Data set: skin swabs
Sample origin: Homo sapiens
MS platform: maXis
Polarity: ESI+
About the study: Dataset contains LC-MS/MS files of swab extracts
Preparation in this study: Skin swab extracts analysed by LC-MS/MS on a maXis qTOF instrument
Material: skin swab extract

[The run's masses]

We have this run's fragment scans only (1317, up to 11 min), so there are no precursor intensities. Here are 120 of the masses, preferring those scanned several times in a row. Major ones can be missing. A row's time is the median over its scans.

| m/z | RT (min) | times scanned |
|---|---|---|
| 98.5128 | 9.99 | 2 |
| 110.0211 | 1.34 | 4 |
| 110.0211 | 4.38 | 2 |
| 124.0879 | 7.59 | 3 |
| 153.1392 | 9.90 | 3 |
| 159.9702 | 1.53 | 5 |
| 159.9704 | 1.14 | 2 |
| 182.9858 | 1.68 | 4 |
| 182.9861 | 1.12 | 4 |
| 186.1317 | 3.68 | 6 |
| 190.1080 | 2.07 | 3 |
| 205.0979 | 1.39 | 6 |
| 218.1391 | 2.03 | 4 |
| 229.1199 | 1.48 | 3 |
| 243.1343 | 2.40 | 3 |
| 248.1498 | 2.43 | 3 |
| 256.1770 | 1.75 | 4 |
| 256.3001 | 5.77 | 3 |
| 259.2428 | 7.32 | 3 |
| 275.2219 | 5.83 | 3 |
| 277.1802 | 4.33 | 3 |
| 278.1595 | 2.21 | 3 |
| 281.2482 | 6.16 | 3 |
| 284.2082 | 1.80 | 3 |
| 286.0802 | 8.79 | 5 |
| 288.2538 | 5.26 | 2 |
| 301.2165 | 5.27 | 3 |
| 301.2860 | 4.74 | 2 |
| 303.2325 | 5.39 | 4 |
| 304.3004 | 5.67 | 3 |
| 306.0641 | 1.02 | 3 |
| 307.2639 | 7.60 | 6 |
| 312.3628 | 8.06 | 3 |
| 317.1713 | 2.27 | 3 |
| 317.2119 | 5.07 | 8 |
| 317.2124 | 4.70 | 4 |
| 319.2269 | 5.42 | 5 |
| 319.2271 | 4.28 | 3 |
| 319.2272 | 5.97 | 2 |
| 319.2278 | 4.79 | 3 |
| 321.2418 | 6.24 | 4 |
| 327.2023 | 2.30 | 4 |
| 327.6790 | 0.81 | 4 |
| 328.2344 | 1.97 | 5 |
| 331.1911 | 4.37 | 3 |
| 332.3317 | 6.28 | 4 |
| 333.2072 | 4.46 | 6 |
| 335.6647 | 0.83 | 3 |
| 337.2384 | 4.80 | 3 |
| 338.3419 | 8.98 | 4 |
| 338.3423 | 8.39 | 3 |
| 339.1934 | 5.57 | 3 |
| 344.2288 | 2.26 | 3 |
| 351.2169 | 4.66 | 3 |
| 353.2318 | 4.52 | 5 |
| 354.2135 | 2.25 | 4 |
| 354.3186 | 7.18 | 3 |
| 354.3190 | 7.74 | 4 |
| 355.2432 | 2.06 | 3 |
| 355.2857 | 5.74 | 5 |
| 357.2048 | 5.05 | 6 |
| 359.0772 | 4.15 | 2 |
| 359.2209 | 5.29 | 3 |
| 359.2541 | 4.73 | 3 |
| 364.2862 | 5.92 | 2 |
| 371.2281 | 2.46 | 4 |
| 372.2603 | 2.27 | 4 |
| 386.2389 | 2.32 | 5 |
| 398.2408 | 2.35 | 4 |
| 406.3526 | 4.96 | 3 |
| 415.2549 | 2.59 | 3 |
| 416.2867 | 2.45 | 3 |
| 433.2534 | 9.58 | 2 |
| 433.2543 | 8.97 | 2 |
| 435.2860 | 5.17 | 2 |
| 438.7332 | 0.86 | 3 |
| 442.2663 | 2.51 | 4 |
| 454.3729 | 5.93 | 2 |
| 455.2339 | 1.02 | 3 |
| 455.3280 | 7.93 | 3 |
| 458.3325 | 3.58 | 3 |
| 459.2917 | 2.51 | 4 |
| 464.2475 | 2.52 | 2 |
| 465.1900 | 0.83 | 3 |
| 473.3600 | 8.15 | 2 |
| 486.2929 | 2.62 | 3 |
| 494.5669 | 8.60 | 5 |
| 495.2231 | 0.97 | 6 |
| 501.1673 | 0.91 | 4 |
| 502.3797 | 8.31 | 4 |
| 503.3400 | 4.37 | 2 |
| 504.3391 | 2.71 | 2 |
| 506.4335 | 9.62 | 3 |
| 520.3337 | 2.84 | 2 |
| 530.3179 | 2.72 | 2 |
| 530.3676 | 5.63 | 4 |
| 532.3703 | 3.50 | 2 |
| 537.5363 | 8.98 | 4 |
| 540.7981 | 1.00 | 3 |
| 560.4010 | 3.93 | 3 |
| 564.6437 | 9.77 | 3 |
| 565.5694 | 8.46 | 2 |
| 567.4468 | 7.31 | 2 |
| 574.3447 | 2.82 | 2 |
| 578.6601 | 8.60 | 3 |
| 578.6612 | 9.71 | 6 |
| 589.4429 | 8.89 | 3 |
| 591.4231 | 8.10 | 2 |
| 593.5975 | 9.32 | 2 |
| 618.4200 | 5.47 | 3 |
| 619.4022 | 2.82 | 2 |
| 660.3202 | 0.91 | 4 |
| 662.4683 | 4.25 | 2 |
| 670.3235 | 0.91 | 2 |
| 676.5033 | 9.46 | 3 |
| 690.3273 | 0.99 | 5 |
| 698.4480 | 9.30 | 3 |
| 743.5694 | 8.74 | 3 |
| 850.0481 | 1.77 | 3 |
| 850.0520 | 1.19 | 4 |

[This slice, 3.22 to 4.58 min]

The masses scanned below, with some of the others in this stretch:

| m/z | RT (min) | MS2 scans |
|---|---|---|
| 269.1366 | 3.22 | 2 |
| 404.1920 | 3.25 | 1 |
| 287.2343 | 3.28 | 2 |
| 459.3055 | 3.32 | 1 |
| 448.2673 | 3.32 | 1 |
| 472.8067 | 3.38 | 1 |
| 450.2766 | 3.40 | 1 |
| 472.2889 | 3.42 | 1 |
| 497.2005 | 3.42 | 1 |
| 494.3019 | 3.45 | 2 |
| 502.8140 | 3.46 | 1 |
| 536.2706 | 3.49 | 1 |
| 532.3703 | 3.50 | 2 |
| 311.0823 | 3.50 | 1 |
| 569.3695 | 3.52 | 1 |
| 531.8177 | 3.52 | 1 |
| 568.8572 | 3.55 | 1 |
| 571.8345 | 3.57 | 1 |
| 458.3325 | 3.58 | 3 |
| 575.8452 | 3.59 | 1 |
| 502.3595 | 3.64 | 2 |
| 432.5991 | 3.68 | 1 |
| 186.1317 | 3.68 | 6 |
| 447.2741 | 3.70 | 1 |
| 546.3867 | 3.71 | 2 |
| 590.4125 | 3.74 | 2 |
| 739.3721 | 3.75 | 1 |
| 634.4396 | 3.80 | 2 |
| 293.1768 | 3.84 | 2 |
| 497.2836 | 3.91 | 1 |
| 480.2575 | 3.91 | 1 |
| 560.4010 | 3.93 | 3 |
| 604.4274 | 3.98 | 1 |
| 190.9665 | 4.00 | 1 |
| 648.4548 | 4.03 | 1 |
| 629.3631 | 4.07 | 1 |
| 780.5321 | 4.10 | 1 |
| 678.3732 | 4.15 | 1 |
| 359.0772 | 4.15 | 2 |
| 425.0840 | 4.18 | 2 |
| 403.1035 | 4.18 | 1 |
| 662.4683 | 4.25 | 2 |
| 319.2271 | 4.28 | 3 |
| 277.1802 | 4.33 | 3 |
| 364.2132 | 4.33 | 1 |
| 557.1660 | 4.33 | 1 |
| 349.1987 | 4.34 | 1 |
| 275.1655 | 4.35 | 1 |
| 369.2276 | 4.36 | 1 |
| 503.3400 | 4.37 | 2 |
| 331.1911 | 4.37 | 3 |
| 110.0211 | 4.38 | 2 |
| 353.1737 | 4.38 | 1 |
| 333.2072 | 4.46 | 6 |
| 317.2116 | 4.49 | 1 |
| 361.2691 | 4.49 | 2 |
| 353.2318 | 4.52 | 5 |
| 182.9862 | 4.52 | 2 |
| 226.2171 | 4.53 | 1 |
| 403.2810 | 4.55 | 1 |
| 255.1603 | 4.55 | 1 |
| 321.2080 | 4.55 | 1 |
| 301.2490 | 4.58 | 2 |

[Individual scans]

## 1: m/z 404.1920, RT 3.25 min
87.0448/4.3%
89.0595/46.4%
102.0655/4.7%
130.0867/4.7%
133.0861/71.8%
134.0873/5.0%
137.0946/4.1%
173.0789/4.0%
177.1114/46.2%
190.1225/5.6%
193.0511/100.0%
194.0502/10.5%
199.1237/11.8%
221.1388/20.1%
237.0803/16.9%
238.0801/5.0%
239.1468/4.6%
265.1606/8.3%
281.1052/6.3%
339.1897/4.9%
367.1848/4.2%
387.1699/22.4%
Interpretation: Likely formula C18H26O9 ([M+NH4]+, ion C18H30NO9+). Confidence 0.92. Likely class: Benzene and substituted derivatives.
Possible structures for C18H26O9 [M+NH4]+ (probability): O=C(O)c1ccccc1C(=O)OCCOCCOCCOCCOCCO (in silico) 13% | something else 87%
Peak assignments: 87.0448 C4H7O2+ | 89.0595 C4H9O2+ | 133.0861 C6H13O3+ | 137.0946 C9H13O+ | 173.0789 C8H13O4+ | 177.1114 C8H17O4+ | 190.1225 C12H16NO+ | 193.0511 C10H9O4+ | 221.1388 C10H21O5+ loss of C8H9NO4 | 239.1468 C10H23O6+ loss of C8H7NO3

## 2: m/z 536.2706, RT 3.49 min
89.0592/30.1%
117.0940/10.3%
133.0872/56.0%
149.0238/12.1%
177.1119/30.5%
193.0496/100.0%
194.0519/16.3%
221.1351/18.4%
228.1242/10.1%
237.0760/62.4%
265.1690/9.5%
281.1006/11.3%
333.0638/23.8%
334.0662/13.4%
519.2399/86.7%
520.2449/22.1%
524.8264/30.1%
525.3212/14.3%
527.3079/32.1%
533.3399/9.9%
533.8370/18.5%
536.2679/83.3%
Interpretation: Likely formula C24H38O12 ([M+NH4]+, ion C24H42NO12+). Confidence 0.95. Likely class: Benzene and substituted derivatives.
Possible structures for C24H38O12 [M+NH4]+ (probability): O=C(OCCOCCOCCOCCO)c1ccccc1C(=O)OCCOCCOCCOCCO 10% | O=C(OCCOCCOCCOCCO)c1ccc(C(=O)OCCOCCOCCOCCO)cc1 5% | something else 85%
Peak assignments: 89.0592 C4H9O2+ | 133.0872 C6H13O3+ | 149.0238 C8H5O3+ | 177.1119 C8H17O4+ | 193.0496 C10H9O4+ | 228.1242 C11H18NO4+ | 237.0760 C12H13O5+ | 281.1006 C14H17O6+ | 519.2399 C24H39O12+ loss of NH3 | 536.2679 C24H42NO12+ (precursor)

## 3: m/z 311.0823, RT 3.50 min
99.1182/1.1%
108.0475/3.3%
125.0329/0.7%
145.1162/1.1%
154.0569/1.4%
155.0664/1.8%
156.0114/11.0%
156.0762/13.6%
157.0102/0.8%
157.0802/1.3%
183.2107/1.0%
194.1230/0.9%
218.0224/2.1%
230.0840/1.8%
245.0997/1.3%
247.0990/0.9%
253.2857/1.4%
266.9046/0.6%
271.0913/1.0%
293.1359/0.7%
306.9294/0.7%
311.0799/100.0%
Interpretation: C12H14N4O4S, [M+H]+: Sulfadimethoxine or an isomer (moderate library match). COc1cc(NS(=O)(=O)c2ccc(N)cc2)nc(OC)n1 Could also be Sulfadoxine (COc1ncnc(NS(=O)(=O)c2ccc(N)cc2)c1OC). Class: Benzene and substituted derivatives.
Peak assignments: 108.0475 C3H10NOS+ | 156.0114 C6H6NO2S+ loss of C6H9N3O2 | 156.0762 C6H10N3O2+ loss of C6H5NO2S | 218.0224 C6H8N3O4S+ loss of C6H7N | 311.0799 C12H15N4O4S+ (precursor)

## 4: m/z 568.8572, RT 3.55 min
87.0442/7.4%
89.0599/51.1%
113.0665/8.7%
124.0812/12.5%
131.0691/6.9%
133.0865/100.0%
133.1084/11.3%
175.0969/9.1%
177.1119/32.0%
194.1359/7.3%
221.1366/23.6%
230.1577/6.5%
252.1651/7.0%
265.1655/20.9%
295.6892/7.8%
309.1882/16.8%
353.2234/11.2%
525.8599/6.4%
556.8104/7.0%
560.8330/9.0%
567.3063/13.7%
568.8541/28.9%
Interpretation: By mass alone: 89.0599 C4H9O2+, 87.0442 C4H7O2+.

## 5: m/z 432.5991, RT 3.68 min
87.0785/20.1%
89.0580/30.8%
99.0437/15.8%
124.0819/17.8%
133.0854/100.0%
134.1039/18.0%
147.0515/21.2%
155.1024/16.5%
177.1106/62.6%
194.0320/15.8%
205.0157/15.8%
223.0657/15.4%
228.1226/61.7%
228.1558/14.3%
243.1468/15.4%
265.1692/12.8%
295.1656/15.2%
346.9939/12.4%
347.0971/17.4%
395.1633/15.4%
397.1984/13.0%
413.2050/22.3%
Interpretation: By mass alone: 89.0580 C4H9O2+.

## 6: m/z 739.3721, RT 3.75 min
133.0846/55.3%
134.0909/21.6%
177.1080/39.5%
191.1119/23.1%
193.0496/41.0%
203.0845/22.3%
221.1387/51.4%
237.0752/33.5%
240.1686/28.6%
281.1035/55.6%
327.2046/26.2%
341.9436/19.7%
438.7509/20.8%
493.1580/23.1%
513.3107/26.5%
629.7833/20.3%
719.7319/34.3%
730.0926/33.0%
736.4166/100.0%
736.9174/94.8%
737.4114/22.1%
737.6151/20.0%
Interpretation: Tentative composition C34H59O17+. Another ion of the same compound would help confirm this. Some main peaks are unassigned, so the spectrum may be mixed.

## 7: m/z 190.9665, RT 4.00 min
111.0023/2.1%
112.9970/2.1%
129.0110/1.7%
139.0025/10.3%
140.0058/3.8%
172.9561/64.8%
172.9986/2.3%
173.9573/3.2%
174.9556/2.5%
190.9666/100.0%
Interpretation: Likely formula C7H4Cl2O2 ([M+H]+, ion C7H5Cl2O2+). Confidence 0.93. Likely class: Benzene and substituted derivatives.
Possible structures for C7H4Cl2O2 [M+H]+ (probability): 2,4-Dichlorobenzoic acid, O=C(O)c1ccc(Cl)cc1Cl 19% | 2,6-dichlorobenzoic acid, O=C(O)c1c(Cl)cccc1Cl 17% | 3,4-dichlorobenzoic acid, O=C(O)c1ccc(Cl)c(Cl)c1 7% | 2,5-dichlorobenzoic acid, O=C(O)c1cc(Cl)ccc1Cl 5% | something else 52%
Peak assignments: 172.9561 C7H3Cl2O+ loss of H2O | 190.9666 C7H5Cl2O2+ (precursor)

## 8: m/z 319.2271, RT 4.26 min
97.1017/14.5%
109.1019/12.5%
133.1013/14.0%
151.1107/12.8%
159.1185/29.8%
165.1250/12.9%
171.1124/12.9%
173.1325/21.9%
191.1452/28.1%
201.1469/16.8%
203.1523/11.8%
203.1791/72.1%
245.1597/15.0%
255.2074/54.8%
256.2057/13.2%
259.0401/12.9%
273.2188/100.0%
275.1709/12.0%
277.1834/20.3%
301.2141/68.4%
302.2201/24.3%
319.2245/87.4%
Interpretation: The ion is C20H31O3+. Confidence 1.00.
Peak assignments: 97.1017 C7H13+ | 109.1019 C8H13+ | 133.1013 C10H13+ loss of C10H18O3 | 151.1107 C10H15O+ loss of C10H16O2 | 159.1185 C12H15+ loss of C8H16O3 | 173.1325 C13H17+ loss of C7H14O3 | 201.1469 C11H21O3+ loss of C9H10 | 203.1791 C15H23+ loss of C5H8O3 | 255.2074 C19H27+ loss of CH2O2 + H2O | 273.2188 C19H29O+ loss of CH2O2 | 301.2141 C20H29O2+ loss of H2O | 319.2245 C20H31O3+ (precursor)

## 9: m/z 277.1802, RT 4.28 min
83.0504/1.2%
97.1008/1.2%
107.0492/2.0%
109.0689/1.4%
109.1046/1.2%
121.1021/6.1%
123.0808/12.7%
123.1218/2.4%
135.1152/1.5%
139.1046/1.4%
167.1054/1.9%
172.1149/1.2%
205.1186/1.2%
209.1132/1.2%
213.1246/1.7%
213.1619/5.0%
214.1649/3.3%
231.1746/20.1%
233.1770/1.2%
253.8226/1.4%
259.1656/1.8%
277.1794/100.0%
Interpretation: The ion is C17H25O3+. Confidence 1.00.
Peak assignments: 83.0504 C5H7O+ loss of C12H18O2 | 97.1008 C7H13+ loss of C10H12O3 | 107.0492 C7H7O+ loss of C10H18O2 | 121.1021 C9H13+ loss of C8H12O3 | 123.0808 C8H11O+ loss of C9H14O2 | 135.1152 C10H15+ loss of C7H10O3 | 167.1054 C10H15O2+ loss of C7H10O | 213.1246 C15H17O+ | 213.1619 C16H21+ loss of CH2O2 + H2O | 231.1746 C16H23O+ loss of CH2O2 | 277.1794 C17H25O3+ (precursor)

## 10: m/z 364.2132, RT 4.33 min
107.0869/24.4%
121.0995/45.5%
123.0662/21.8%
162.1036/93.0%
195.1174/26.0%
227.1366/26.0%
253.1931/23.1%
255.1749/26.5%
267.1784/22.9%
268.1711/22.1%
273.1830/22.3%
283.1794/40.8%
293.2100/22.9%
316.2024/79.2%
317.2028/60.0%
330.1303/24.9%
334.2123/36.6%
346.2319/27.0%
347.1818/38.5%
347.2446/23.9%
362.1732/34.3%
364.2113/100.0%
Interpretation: Tentative composition C20H30NO5+. A better scan would help confirm this.

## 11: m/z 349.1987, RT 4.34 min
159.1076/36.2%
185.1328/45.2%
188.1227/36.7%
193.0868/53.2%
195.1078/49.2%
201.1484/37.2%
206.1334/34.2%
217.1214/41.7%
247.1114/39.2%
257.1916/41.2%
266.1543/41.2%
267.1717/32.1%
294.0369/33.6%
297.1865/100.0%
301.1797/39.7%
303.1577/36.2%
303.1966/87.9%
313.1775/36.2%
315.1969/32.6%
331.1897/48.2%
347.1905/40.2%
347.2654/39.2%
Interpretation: Precursor loses H2O to 331.1897, 2 H2O to 313.1775, C2H6O to 303.1577.

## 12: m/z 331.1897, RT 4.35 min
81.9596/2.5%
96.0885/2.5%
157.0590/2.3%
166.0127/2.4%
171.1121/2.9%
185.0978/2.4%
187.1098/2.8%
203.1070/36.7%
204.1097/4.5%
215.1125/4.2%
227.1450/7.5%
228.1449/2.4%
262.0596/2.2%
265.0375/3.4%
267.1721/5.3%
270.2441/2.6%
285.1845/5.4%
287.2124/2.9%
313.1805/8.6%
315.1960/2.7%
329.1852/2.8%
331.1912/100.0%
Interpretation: Likely formula C20H26O4 ([M+H]+, ion C20H27O4+). Confidence 0.82.
Peak assignments: 185.0978 C13H13O+ loss of C7H14O3 | 187.1098 C13H15O+ loss of C7H12O3 | 203.1070 C13H15O2+ loss of C7H12O2 | 227.1450 C16H19O+ loss of C4H8O3 | 267.1721 C19H23O+ loss of CH2O2 + H2O | 285.1845 C19H25O2+ loss of CH2O2 | 313.1805 C20H25O3+ loss of H2O | 331.1912 C20H27O4+ (precursor)

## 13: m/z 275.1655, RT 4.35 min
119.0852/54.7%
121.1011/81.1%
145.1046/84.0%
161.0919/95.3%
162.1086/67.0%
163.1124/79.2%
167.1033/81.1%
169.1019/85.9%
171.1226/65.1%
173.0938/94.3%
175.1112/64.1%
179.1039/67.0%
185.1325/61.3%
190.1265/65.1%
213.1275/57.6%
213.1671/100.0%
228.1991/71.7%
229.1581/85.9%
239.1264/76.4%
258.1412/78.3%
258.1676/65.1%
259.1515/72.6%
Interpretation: Precursor loses CH2O2 to 229.1581.

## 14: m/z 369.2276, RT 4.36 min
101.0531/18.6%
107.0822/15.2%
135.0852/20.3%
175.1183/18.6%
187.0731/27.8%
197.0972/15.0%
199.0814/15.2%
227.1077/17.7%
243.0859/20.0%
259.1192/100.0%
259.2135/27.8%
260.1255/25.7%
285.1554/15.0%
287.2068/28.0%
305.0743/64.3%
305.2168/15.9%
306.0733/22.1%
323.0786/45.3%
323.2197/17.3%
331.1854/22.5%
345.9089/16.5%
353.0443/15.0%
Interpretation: Tentative composition C20H33O6+. Another ion of the same compound would help confirm this. Some main peaks are unassigned, so the spectrum may be mixed.

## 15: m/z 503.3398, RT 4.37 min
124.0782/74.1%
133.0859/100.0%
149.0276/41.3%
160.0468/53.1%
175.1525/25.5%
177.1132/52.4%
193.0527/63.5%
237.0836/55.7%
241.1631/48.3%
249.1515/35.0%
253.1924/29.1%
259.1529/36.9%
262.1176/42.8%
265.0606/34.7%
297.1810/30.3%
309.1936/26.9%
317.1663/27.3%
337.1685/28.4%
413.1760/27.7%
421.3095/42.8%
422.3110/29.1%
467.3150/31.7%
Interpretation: Tentative composition C30H47O6+. The call may need more than this one scan.

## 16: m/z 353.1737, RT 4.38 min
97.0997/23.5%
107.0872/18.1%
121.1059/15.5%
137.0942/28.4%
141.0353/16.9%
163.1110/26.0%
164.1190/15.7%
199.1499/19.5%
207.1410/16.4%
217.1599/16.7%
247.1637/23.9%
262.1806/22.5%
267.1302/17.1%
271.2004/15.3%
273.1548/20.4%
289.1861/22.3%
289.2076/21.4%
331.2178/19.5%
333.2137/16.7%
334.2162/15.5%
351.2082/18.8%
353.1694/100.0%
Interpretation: Comes out with scan 12, and the two masses fit one molecule, C20H26O4, as [M+H]+ there and [M+Na]+ here. The ion is then C20H26NaO4+.

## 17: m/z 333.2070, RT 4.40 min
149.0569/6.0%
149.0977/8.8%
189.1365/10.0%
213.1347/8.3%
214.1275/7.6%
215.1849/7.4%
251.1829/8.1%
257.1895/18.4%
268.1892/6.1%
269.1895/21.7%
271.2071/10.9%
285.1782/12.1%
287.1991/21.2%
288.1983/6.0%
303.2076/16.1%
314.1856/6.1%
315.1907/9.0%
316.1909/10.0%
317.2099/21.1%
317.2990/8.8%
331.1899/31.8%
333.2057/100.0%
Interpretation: Likely formula C20H28O4 ([M+H]+, ion C20H29O4+).

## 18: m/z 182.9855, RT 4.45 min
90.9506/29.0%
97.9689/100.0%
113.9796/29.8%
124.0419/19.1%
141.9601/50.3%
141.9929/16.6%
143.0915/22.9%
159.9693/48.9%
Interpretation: Likely iron adduct ion: FeC5H7N2O2+. Confidence 0.70.

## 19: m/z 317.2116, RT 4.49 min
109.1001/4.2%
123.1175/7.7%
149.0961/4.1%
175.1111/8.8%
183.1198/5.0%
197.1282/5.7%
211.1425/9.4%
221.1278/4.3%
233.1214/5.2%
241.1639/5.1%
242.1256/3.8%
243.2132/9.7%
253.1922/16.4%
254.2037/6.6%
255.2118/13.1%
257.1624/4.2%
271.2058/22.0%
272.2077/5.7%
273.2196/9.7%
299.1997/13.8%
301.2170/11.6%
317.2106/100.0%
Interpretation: The ion is C20H29O3+. Confidence 0.99.
Peak assignments: 109.1001 C8H13+ | 123.1175 C9H15+ loss of C11H14O3 | 149.0961 C10H13O+ loss of C10H16O2 | 175.1111 C12H15O+ loss of C8H14O2 | 243.2132 C18H27+ loss of C2H2O3 | 253.1922 C19H25+ loss of CH2O2 + H2O | 255.2118 C19H27+ loss of CH2O3 | 271.2058 C19H27O+ loss of CH2O2 | 273.2196 C19H29O+ loss of CO2 | 299.1997 C20H27O2+ loss of H2O | 317.2106 C20H29O3+ (precursor)

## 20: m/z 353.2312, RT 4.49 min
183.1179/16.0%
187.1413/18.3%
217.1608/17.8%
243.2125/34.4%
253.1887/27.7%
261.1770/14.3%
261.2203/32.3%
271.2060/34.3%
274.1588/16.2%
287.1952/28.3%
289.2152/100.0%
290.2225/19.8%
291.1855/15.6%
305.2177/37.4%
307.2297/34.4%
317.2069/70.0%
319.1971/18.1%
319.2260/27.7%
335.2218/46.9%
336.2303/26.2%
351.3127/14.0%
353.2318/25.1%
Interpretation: The ion is C20H33O5+. Confidence 0.99.
Peak assignments: 183.1179 C14H15+ | 217.1608 C15H21O+ loss of C5H12O4 | 243.2125 C18H27+ loss of C2H6O5 | 261.2203 C18H29O+ loss of C2H4O4 | 271.2060 C19H27O+ | 289.2152 C19H29O2+ loss of CH2O2 + H2O | 307.2297 C19H31O3+ loss of CH2O2 | 317.2069 C20H29O3+ loss of 2 H2O | 335.2218 C20H31O4+ loss of H2O | 353.2318 C20H33O5+ (precursor)

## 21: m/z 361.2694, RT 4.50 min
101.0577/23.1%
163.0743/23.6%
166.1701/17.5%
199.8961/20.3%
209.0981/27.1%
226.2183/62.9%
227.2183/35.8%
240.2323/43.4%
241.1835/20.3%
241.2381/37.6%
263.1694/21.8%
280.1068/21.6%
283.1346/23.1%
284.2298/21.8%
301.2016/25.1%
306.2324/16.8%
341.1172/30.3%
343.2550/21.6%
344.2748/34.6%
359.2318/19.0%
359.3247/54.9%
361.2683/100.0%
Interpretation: Tentative composition C18H37N2O5+. A better scan would help confirm this.

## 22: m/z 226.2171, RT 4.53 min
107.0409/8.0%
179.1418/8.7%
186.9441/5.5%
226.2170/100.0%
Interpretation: Tentative composition C14H28NO+. Another ion of the same compound would help confirm this.

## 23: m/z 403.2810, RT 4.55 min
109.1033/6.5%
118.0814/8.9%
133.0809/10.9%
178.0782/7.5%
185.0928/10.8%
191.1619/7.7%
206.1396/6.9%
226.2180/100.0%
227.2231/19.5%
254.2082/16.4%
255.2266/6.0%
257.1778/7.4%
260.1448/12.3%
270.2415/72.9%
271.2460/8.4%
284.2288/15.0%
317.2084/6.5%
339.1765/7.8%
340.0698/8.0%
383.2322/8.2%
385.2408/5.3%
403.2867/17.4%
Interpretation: Likely formula C20H38N2O6 ([M+H]+, ion C20H39N2O6+). A better scan would help confirm this. Confidence 0.76.
Possible structures for C20H38N2O6 [M+H]+ (probability): CCCCCCCCCCCC(=O)N(CCO)CCN(CC(=O)O)CC(=O)O 21% | CCCCCCCCCCCC(=O)NCCN(CCOCC(=O)O)CC(=O)O 5% | something else 74%
Peak assignments: 185.0928 C8H13N2O3+ | 191.1619 C10H23O3+ | 206.1396 C9H20NO4+ loss of C11H19NO2 | 226.2180 C14H28NO+ loss of C6H11NO5 | 254.2082 C15H28NO2+ loss of C5H11NO4 | 270.2415 C16H32NO2+ loss of C4H7NO4

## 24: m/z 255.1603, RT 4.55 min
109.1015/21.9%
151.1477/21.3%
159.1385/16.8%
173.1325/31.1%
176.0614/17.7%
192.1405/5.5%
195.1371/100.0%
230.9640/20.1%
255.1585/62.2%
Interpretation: Likely formula C14H22O4 ([M+H]+, ion C14H23O4+). A better scan would help confirm this. Confidence 0.71.
Peak assignments: 109.1015 C8H13+ loss of C6H10O4 | 151.1477 C11H19+ loss of C3H4O4 | 159.1385 C9H19O2+ loss of C5H4O2 | 173.1325 C13H17+ | 195.1371 C12H19O2+ loss of C2H4O2 | 255.1585 C14H23O4+ (precursor)

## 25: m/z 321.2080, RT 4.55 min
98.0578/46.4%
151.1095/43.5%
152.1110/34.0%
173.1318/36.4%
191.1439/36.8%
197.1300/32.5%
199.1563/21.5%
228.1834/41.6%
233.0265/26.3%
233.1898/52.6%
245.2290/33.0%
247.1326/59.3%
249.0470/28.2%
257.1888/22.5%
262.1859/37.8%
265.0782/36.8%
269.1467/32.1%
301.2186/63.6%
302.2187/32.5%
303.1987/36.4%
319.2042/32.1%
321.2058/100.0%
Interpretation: The ion is C19H29O4+. A better scan would help confirm this. Some main peaks are unassigned, so the spectrum may be mixed.

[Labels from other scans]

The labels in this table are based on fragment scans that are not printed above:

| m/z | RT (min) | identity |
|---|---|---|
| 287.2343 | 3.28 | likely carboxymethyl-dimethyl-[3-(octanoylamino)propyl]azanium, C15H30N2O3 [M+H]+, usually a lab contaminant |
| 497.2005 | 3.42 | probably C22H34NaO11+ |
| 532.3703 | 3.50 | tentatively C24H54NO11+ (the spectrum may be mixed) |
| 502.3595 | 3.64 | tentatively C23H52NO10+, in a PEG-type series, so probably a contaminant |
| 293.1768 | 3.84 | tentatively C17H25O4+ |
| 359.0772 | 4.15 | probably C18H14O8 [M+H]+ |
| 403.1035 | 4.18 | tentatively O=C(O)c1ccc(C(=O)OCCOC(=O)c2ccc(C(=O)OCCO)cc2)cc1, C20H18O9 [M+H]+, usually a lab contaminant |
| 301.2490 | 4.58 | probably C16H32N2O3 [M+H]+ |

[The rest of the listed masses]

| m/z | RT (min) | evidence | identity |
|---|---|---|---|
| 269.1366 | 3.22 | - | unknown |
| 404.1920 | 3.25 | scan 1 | probably C18H26O9 [M+NH4]+ |
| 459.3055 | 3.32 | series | likely a PEG-type polymer or detergent, one of a series 44.026 Da apart in neutral mass |
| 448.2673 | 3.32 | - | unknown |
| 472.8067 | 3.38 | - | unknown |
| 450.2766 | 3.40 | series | likely a PEG-type polymer or detergent, one of a series 44.026 Da apart in neutral mass |
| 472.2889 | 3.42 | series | likely a PEG-type polymer or detergent, one of a series 44.026 Da apart in neutral mass |
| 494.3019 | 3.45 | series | likely a PEG-type polymer or detergent, one of a series 44.026 Da apart in neutral mass |
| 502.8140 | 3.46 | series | likely a PEG-type polymer or detergent, one of a series 44.026 Da apart in neutral mass |
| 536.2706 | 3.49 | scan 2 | probably C24H38O12 [M+NH4]+ |
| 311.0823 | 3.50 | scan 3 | tentatively Sulfadimethoxine or an isomer, C12H14N4O4S [M+H]+, often an added standard |
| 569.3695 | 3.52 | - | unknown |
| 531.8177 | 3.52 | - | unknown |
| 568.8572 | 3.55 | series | likely a PEG-type polymer or detergent, one of a series 44.026 Da apart in neutral mass |
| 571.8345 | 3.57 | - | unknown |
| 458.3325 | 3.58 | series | likely a PEG-type polymer or detergent, one of a series 44.026 Da apart in neutral mass |
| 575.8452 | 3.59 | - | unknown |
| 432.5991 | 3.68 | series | likely a PEG-type polymer or detergent, one of a series 44.026 Da apart in neutral mass |
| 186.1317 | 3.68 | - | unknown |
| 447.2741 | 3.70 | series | likely a PEG-type polymer or detergent, one of a series 44.026 Da apart in neutral mass |
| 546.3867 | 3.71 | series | likely a PEG-type polymer or detergent, one of a series 44.026 Da apart in neutral mass |
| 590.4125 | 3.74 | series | likely a PEG-type polymer or detergent, one of a series 44.026 Da apart in neutral mass |
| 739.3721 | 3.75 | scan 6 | tentatively C34H59O17+ (the spectrum may be mixed) |
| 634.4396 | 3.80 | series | likely a PEG-type polymer or detergent, one of a series 44.026 Da apart in neutral mass |
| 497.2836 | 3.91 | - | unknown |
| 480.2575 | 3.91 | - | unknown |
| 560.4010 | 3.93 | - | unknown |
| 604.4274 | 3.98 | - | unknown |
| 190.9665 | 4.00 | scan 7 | probably C7H4Cl2O2 [M+H]+ |
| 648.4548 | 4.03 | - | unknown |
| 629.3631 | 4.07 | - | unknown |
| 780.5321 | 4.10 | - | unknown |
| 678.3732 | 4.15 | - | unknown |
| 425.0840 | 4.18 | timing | probably [M+Na]+ of the molecule that gives 403.1035 (C20H18O9), usually a lab contaminant |
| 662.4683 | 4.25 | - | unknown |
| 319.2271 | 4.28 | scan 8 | C20H31O3+ |
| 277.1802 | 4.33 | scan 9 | C17H25O3+ |
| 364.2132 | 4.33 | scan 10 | tentatively C20H30NO5+ |
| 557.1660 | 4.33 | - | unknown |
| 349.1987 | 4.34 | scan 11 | unknown |
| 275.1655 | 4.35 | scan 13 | unknown |
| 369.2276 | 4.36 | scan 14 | tentatively C20H33O6+ (the spectrum may be mixed) |
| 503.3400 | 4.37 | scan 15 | tentatively C30H47O6+ |
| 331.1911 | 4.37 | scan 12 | probably C20H26O4 [M+H]+ |
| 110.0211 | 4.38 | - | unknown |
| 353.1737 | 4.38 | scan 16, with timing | probably [M+Na]+ of the molecule that gives 331.1911 (C20H26O4) |
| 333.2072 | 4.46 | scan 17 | probably C20H28O4 [M+H]+ |
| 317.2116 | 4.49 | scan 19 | C20H29O3+ |
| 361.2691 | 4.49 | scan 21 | tentatively C18H37N2O5+ |
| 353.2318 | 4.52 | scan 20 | C20H33O5+ |
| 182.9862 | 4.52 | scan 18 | probably an iron adduct ion |
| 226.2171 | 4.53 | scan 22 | tentatively C14H28NO+ |
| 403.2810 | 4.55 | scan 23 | probably C20H38N2O6 [M+H]+ |
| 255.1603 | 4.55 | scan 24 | probably C14H22O4 [M+H]+ |
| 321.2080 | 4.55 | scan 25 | probably C19H29O4+ (the spectrum may be mixed) |

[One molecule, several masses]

- At 4.18 min, 2 masses probably come from one molecule, tentatively O=C(O)c1ccc(C(=O)OCCOC(=O)c2ccc(C(=O)OCCO)cc2)cc1 (C20H18O9), usually a lab contaminant: 403.1035 [M+H]+ and 425.0840 [M+Na]+.
- At 4.37 min, 2 masses probably come from one molecule, C20H26O4: 331.1911 [M+H]+ and 353.1737 [M+Na]+.